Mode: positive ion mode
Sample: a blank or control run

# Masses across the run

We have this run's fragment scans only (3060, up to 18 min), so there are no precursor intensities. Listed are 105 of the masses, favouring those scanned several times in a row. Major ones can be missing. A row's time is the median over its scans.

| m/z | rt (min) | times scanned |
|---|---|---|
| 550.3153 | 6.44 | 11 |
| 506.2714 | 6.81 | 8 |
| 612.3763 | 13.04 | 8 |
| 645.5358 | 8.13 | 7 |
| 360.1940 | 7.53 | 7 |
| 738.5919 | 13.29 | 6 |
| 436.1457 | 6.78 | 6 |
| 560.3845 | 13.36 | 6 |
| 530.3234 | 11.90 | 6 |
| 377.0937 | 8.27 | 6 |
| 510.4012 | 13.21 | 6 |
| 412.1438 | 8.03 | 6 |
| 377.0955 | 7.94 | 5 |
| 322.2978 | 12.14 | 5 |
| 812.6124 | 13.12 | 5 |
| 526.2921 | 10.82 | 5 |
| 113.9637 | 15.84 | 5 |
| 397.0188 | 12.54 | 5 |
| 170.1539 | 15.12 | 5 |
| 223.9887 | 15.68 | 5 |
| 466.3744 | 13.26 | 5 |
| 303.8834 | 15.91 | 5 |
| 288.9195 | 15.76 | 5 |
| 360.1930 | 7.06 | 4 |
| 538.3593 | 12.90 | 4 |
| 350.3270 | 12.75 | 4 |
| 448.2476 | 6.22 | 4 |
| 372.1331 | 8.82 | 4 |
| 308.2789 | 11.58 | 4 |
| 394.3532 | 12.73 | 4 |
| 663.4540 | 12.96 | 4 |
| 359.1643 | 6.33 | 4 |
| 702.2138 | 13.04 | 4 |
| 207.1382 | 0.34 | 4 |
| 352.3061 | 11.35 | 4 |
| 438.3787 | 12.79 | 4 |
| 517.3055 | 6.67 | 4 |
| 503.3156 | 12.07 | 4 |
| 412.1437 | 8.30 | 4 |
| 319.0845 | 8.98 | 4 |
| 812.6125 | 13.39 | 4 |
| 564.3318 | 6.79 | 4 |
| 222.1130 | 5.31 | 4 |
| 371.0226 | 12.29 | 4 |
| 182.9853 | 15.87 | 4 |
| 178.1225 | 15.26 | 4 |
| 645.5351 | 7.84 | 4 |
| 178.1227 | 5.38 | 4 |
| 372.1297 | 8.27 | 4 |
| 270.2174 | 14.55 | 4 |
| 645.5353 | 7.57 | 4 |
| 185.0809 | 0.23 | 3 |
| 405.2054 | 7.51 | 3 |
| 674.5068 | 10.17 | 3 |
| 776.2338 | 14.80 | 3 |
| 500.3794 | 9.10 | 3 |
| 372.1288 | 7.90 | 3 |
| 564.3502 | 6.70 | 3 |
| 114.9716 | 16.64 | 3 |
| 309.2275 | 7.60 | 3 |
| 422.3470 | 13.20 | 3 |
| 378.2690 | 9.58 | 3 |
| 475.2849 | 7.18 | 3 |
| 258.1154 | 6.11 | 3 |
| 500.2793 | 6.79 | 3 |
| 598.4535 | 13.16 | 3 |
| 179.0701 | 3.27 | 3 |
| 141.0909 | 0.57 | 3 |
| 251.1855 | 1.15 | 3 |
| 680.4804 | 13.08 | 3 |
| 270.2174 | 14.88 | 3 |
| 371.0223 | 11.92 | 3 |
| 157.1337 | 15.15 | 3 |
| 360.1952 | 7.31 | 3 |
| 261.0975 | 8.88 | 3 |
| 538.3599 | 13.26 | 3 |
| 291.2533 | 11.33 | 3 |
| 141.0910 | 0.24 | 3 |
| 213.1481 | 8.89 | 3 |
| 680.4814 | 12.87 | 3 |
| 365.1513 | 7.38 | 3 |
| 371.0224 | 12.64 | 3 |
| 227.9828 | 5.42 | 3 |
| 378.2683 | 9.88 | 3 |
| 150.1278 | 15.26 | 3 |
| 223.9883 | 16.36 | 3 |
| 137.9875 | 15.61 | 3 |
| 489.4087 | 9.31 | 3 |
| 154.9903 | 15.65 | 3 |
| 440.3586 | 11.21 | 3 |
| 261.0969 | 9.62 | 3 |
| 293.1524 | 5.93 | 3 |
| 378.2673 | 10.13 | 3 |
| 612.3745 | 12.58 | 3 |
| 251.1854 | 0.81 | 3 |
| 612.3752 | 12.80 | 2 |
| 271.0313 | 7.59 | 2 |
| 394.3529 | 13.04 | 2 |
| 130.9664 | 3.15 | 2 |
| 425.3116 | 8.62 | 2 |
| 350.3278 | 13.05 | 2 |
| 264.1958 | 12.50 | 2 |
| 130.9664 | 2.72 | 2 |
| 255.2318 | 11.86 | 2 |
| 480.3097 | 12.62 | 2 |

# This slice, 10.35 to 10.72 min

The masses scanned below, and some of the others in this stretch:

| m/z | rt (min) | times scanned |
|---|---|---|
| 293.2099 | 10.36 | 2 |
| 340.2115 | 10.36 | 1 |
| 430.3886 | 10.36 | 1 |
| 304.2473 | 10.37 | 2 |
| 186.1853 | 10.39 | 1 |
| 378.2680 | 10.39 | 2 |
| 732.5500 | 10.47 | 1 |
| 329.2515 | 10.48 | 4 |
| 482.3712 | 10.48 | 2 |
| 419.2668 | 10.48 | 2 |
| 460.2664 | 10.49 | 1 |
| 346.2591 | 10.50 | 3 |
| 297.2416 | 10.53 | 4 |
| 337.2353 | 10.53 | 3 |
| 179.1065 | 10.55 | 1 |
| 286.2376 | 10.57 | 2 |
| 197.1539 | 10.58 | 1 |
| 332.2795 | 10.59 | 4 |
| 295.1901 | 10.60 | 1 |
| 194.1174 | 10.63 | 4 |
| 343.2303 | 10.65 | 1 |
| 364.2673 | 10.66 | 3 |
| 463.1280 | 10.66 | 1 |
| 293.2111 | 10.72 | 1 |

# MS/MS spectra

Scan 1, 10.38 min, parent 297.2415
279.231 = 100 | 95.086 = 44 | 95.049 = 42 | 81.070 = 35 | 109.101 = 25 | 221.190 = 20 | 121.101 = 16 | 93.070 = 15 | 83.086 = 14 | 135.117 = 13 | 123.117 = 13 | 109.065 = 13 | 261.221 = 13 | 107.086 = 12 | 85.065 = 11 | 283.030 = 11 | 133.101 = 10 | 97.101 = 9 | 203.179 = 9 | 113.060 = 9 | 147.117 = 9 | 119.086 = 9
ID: Fragment formulas: 279.231 C18H31O2+, 121.101 C9H13+, 109.101 C8H13+, 95.086 C7H11+, 93.070 C7H9+, 81.070 C6H9+. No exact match. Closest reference: FA 18:2 ([M+H-H2O]+ 263.2369), shifted by +34.0055 (+H2O2). Ion formula C18H33O3+. The link is tentative.

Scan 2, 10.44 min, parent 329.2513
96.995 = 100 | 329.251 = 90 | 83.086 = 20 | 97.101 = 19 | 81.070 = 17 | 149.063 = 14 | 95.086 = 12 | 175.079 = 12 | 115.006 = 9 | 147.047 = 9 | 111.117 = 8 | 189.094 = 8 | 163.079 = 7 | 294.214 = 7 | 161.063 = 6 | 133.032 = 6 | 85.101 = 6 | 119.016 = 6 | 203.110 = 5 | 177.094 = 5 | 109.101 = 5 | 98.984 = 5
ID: Fragments with one fitting formula: 111.117 C8H15+, 97.101 C7H13+, 85.101 C6H13+, 83.086 C6H11+, 81.070 C6H9+. Formula: undetermined. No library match.

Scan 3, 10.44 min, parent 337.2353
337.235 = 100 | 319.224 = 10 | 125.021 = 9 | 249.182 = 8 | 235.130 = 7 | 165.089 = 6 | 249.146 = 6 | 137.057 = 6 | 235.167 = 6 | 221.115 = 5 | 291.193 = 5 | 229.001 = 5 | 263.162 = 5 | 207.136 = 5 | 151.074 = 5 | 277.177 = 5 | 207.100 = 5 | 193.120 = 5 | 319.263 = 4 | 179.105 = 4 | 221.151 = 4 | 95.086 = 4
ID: Precursor loses H2O to 319.224, C2H6O to 291.193. Ion formula probably C18H34NaO4+. A better scan would help confirm this. (p = 0.63)

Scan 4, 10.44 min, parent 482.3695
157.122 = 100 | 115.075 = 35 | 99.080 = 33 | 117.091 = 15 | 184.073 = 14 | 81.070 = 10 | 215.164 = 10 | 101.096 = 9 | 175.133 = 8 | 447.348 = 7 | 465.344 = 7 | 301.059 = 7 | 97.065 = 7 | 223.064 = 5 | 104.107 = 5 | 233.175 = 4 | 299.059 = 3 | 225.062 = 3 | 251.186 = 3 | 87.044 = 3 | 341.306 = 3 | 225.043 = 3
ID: C24H52NO8+; most likely C24H48O8 as [M+NH4]+. No structure assigned. (p = 0.97).
Ranked candidates for C24H48O8 [M+NH4]+:
  C=CCOCC(C)OCC(C)OCC(C)OCC(C)OCC(C)OCC(C)OCC(C)O (in silico) (16%)
  1,5,9,13,17,21,25,29-octaoxacyclodotriacontane, C1COCCCOCCCOCCCOCCCOCCCOCCCOCCCOC1 (5%)
  CCC(C)(C)C(=O)OCCCOCCCOCCCOCCCOCCCOCCCO (5%)
  something else (74%)

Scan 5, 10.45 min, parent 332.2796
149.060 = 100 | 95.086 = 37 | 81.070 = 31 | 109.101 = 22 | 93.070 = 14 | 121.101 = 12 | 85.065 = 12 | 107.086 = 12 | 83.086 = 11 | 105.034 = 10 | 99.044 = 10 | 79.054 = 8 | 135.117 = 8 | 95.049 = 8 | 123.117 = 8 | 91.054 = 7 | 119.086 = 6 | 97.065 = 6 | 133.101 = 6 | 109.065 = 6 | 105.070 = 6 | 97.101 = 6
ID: Assigned product ions: 121.101 C9H13+, 109.101 C8H13+, 95.086 C7H11+, 93.070 C7H9+, 85.065 C5H9O+, 81.070 C6H9+. C18H38NO4+; most likely C18H34O4 as [M+NH4]+. No structure assigned. (p = 0.93)

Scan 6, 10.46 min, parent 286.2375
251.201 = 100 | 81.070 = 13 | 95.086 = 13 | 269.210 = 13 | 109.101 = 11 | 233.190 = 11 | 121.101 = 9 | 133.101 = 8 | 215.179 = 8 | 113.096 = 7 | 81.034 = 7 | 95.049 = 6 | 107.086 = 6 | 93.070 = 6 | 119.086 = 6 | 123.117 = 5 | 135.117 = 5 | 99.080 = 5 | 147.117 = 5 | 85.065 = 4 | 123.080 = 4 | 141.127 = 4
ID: Fragment formulas: 269.210 C16H29O3+, 251.201 C16H27O2+, 95.086 C7H11+, 81.070 C6H9+. Ion formula C16H32NO3+; adduct and structure open. (p = 1.00)

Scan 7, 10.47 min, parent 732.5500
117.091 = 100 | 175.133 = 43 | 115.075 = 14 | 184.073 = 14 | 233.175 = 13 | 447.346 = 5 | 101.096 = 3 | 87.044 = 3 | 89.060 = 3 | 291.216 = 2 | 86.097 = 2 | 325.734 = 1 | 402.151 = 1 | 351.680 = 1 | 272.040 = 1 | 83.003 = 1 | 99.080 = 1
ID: Fragments: 175.133 C9H19O3+, 117.091 C6H13O2+. Likely PPG (12), CC(O)COC(C)COC(C)COC(C)COC(C)COC(C)COC(C)COC(C)COC(C)COC(C)COC(C)COC(C)CO (C36H74O13, [M+NH4]+). (p = 0.88). Class: Organooxygen compounds.
Ranked candidates for C36H74O13 [M+NH4]+:
  PPG (12), CC(O)COC(C)COC(C)COC(C)COC(C)COC(C)COC(C)COC(C)COC(C)COC(C)COC(C)COC(C)CO (88%)
  something else (12%)

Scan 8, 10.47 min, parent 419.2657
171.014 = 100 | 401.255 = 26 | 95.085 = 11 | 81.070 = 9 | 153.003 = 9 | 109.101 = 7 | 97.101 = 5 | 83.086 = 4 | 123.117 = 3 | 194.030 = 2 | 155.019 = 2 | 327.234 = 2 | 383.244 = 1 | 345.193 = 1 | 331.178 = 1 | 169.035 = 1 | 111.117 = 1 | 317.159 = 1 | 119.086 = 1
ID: Precursor loses H2O to 401.255. Fragments with one fitting formula: 109.101 C8H13+, 97.101 C7H13+, 81.070 C6H9+. Tentative formulas, best first: C22H35N4O4+ 0.29. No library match.

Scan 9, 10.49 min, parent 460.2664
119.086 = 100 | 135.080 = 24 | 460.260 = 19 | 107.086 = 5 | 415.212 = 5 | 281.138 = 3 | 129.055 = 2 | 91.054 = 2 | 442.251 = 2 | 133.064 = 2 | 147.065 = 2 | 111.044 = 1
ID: Fragments with one fitting formula: 119.086 C9H11+. Tentative formulas, best first: C21H38N3O8+ 0.15. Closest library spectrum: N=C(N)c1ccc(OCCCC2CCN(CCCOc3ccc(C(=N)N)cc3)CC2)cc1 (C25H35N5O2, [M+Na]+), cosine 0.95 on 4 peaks; too weak to name it.

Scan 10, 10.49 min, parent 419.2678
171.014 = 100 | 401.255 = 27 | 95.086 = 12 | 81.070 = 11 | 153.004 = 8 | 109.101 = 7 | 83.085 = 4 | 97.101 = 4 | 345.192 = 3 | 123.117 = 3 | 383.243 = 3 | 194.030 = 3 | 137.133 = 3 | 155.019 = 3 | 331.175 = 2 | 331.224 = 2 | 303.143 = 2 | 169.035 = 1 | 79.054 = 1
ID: Precursor loses H2O to 401.255. Fragments with one fitting formula: 95.086 C7H11+, 81.070 C6H9+. Formula: undetermined. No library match.

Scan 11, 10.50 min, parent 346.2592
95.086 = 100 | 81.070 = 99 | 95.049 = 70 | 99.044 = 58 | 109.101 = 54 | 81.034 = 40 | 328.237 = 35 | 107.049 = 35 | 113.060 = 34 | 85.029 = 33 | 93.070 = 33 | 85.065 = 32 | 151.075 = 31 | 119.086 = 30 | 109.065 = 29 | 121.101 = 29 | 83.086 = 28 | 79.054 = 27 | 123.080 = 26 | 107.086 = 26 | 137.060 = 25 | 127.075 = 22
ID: Fragments: 99.044 C5H7O2+, 95.086 C7H11+, 95.049 C6H7O+, 81.070 C6H9+. C18H36NO5+; most likely C18H32O5 as [M+NH4]+. No structure assigned. (p = 0.87)

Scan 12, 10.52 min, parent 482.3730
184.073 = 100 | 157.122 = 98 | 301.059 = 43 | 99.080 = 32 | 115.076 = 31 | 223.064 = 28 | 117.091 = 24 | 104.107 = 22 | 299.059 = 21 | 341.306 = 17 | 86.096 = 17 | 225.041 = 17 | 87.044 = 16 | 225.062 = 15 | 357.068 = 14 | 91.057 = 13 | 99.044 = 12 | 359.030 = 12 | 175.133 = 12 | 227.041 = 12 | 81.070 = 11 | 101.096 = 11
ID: Fragments with one fitting formula: 104.107 C5H14NO+, 87.044 C4H7O2+, 86.096 C5H12N+, 81.070 C6H9+. Formula: undetermined. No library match.

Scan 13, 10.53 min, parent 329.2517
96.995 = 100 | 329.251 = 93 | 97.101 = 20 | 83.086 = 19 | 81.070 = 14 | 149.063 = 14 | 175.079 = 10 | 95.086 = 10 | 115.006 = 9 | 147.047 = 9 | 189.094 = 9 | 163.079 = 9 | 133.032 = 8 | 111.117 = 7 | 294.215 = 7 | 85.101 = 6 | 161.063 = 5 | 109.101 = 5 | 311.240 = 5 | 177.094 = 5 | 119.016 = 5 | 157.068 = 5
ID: Fragments with one fitting formula: 111.117 C8H15+, 97.101 C7H13+, 85.101 C6H13+, 83.086 C6H11+, 81.070 C6H9+. Formula: undetermined. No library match.

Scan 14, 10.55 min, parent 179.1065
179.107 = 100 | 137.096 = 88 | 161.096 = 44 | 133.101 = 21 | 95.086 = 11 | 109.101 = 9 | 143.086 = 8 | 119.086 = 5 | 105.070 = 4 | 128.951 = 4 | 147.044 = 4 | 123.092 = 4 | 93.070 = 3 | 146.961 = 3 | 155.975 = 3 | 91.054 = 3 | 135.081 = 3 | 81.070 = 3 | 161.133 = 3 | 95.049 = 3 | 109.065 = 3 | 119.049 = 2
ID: Assigned ions: 161.096 C11H13O+, 137.096 C9H13O+, 133.101 C10H13+. Ion formula C11H15O2+; adduct and structure open. (p = 1.00)

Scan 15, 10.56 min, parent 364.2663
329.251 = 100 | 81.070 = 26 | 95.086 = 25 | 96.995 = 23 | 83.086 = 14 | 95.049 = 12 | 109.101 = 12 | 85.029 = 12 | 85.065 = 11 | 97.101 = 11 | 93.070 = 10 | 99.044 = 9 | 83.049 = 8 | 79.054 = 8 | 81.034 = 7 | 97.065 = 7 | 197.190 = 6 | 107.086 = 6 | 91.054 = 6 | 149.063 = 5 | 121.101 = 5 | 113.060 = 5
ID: Fragments with one fitting formula: 109.101 C8H13+, 95.086 C7H11+, 85.029 C4H5O2+, 83.086 C6H11+, 81.070 C6H9+. Formula: undetermined. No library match.

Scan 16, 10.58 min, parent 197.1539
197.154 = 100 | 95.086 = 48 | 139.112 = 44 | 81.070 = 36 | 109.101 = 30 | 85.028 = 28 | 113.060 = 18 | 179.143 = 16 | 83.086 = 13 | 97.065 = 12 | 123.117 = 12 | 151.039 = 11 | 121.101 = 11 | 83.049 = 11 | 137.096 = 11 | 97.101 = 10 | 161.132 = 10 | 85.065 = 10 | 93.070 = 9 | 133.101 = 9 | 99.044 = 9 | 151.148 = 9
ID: Fragments: 139.112 C9H15O+, 113.060 C6H9O2+, 109.101 C8H13+, 95.086 C7H11+, 85.028 C4H5O2+, 81.070 C6H9+. Ion formula C12H21O2+; adduct and structure open. (p = 0.97)

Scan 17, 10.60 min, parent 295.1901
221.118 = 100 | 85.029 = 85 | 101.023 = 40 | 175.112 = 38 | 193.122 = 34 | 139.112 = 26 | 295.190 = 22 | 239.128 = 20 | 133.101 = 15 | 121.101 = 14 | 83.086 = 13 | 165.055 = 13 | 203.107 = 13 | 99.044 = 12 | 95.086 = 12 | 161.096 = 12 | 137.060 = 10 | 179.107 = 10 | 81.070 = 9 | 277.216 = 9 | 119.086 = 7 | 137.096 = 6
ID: Peaks explained: 221.118 C13H17O3+, 175.112 C12H15O+, 101.023 C4H5O3+, 85.029 C4H5O2+. C17H27O4+; most likely C17H26O4 as [M+H]+. No structure assigned. (p = 0.86)

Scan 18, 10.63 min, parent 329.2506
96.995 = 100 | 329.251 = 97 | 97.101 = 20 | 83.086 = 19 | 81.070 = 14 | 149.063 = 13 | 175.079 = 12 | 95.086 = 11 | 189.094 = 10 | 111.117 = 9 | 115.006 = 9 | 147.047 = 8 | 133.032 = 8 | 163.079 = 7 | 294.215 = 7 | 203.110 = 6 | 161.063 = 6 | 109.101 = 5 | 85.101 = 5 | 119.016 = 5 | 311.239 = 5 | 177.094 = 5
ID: Fragments with one fitting formula: 111.117 C8H15+, 97.101 C7H13+, 95.086 C7H11+, 83.086 C6H11+, 81.070 C6H9+. Formula: undetermined. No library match.

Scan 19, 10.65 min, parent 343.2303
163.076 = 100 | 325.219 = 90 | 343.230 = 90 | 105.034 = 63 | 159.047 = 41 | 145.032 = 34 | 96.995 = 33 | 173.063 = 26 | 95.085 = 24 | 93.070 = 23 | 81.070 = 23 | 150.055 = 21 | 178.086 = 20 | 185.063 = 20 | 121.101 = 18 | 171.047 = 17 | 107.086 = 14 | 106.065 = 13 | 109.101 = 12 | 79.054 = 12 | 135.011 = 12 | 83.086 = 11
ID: Precursor loses H2O to 325.219. Fragments with one fitting formula: 121.101 C9H13+, 107.086 C8H11+, 106.065 C7H8N+, 93.070 C7H9+, 81.070 C6H9+. Formula: undetermined. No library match.

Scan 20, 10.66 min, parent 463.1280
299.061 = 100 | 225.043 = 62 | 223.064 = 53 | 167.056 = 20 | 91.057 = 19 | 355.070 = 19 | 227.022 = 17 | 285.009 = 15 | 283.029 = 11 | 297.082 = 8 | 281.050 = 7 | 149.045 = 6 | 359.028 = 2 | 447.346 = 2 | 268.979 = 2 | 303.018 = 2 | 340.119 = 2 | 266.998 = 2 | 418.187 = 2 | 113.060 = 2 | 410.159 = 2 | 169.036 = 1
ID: Reads as siloxane background ion. (p = 0.92)

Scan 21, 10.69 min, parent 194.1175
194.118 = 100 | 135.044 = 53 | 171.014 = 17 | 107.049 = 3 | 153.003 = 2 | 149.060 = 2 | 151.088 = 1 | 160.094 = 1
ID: Precursor loses C3H9N to 135.044. Ion formula probably C11H16NO2+. (p = 0.88)

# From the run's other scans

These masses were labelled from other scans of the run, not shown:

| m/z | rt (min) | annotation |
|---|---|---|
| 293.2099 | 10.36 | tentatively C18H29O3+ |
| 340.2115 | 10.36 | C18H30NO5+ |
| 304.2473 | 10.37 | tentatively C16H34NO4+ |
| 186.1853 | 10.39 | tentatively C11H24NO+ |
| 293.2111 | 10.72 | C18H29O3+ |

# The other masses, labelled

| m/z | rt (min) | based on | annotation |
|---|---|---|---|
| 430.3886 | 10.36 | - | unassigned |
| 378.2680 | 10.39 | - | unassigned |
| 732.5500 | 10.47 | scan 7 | likely PPG (12), C36H74O13 [M+NH4]+, usually a lab contaminant |
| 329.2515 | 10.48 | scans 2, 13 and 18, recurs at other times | unassigned (perhaps background, or a peak's tail) |
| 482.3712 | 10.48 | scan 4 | probably C24H48O8 [M+NH4]+ |
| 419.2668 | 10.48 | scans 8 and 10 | unassigned |
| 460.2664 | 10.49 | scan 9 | unassigned |
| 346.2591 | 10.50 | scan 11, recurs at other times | probably C18H32O5 [M+NH4]+ (perhaps background, or a peak's tail) |
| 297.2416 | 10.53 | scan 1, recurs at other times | C18H33O3+ (perhaps background, or a peak's tail) |
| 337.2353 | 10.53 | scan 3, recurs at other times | tentatively C18H34NaO4+ (perhaps background, or a peak's tail) |
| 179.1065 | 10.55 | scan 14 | C11H15O2+ |
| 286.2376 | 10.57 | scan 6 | C16H32NO3+ |
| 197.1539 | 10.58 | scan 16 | C12H21O2+ |
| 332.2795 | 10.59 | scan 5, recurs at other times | probably C18H34O4 [M+NH4]+ (perhaps background, or a peak's tail) |
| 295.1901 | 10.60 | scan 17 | probably C17H26O4 [M+H]+ |
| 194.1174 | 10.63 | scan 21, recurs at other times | tentatively C11H16NO2+ (perhaps background, or a peak's tail) |
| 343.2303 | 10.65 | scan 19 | unassigned |
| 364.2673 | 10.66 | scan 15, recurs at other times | unassigned (perhaps background, or a peak's tail) |
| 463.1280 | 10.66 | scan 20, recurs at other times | probably a siloxane background ion (perhaps background, or a peak's tail) |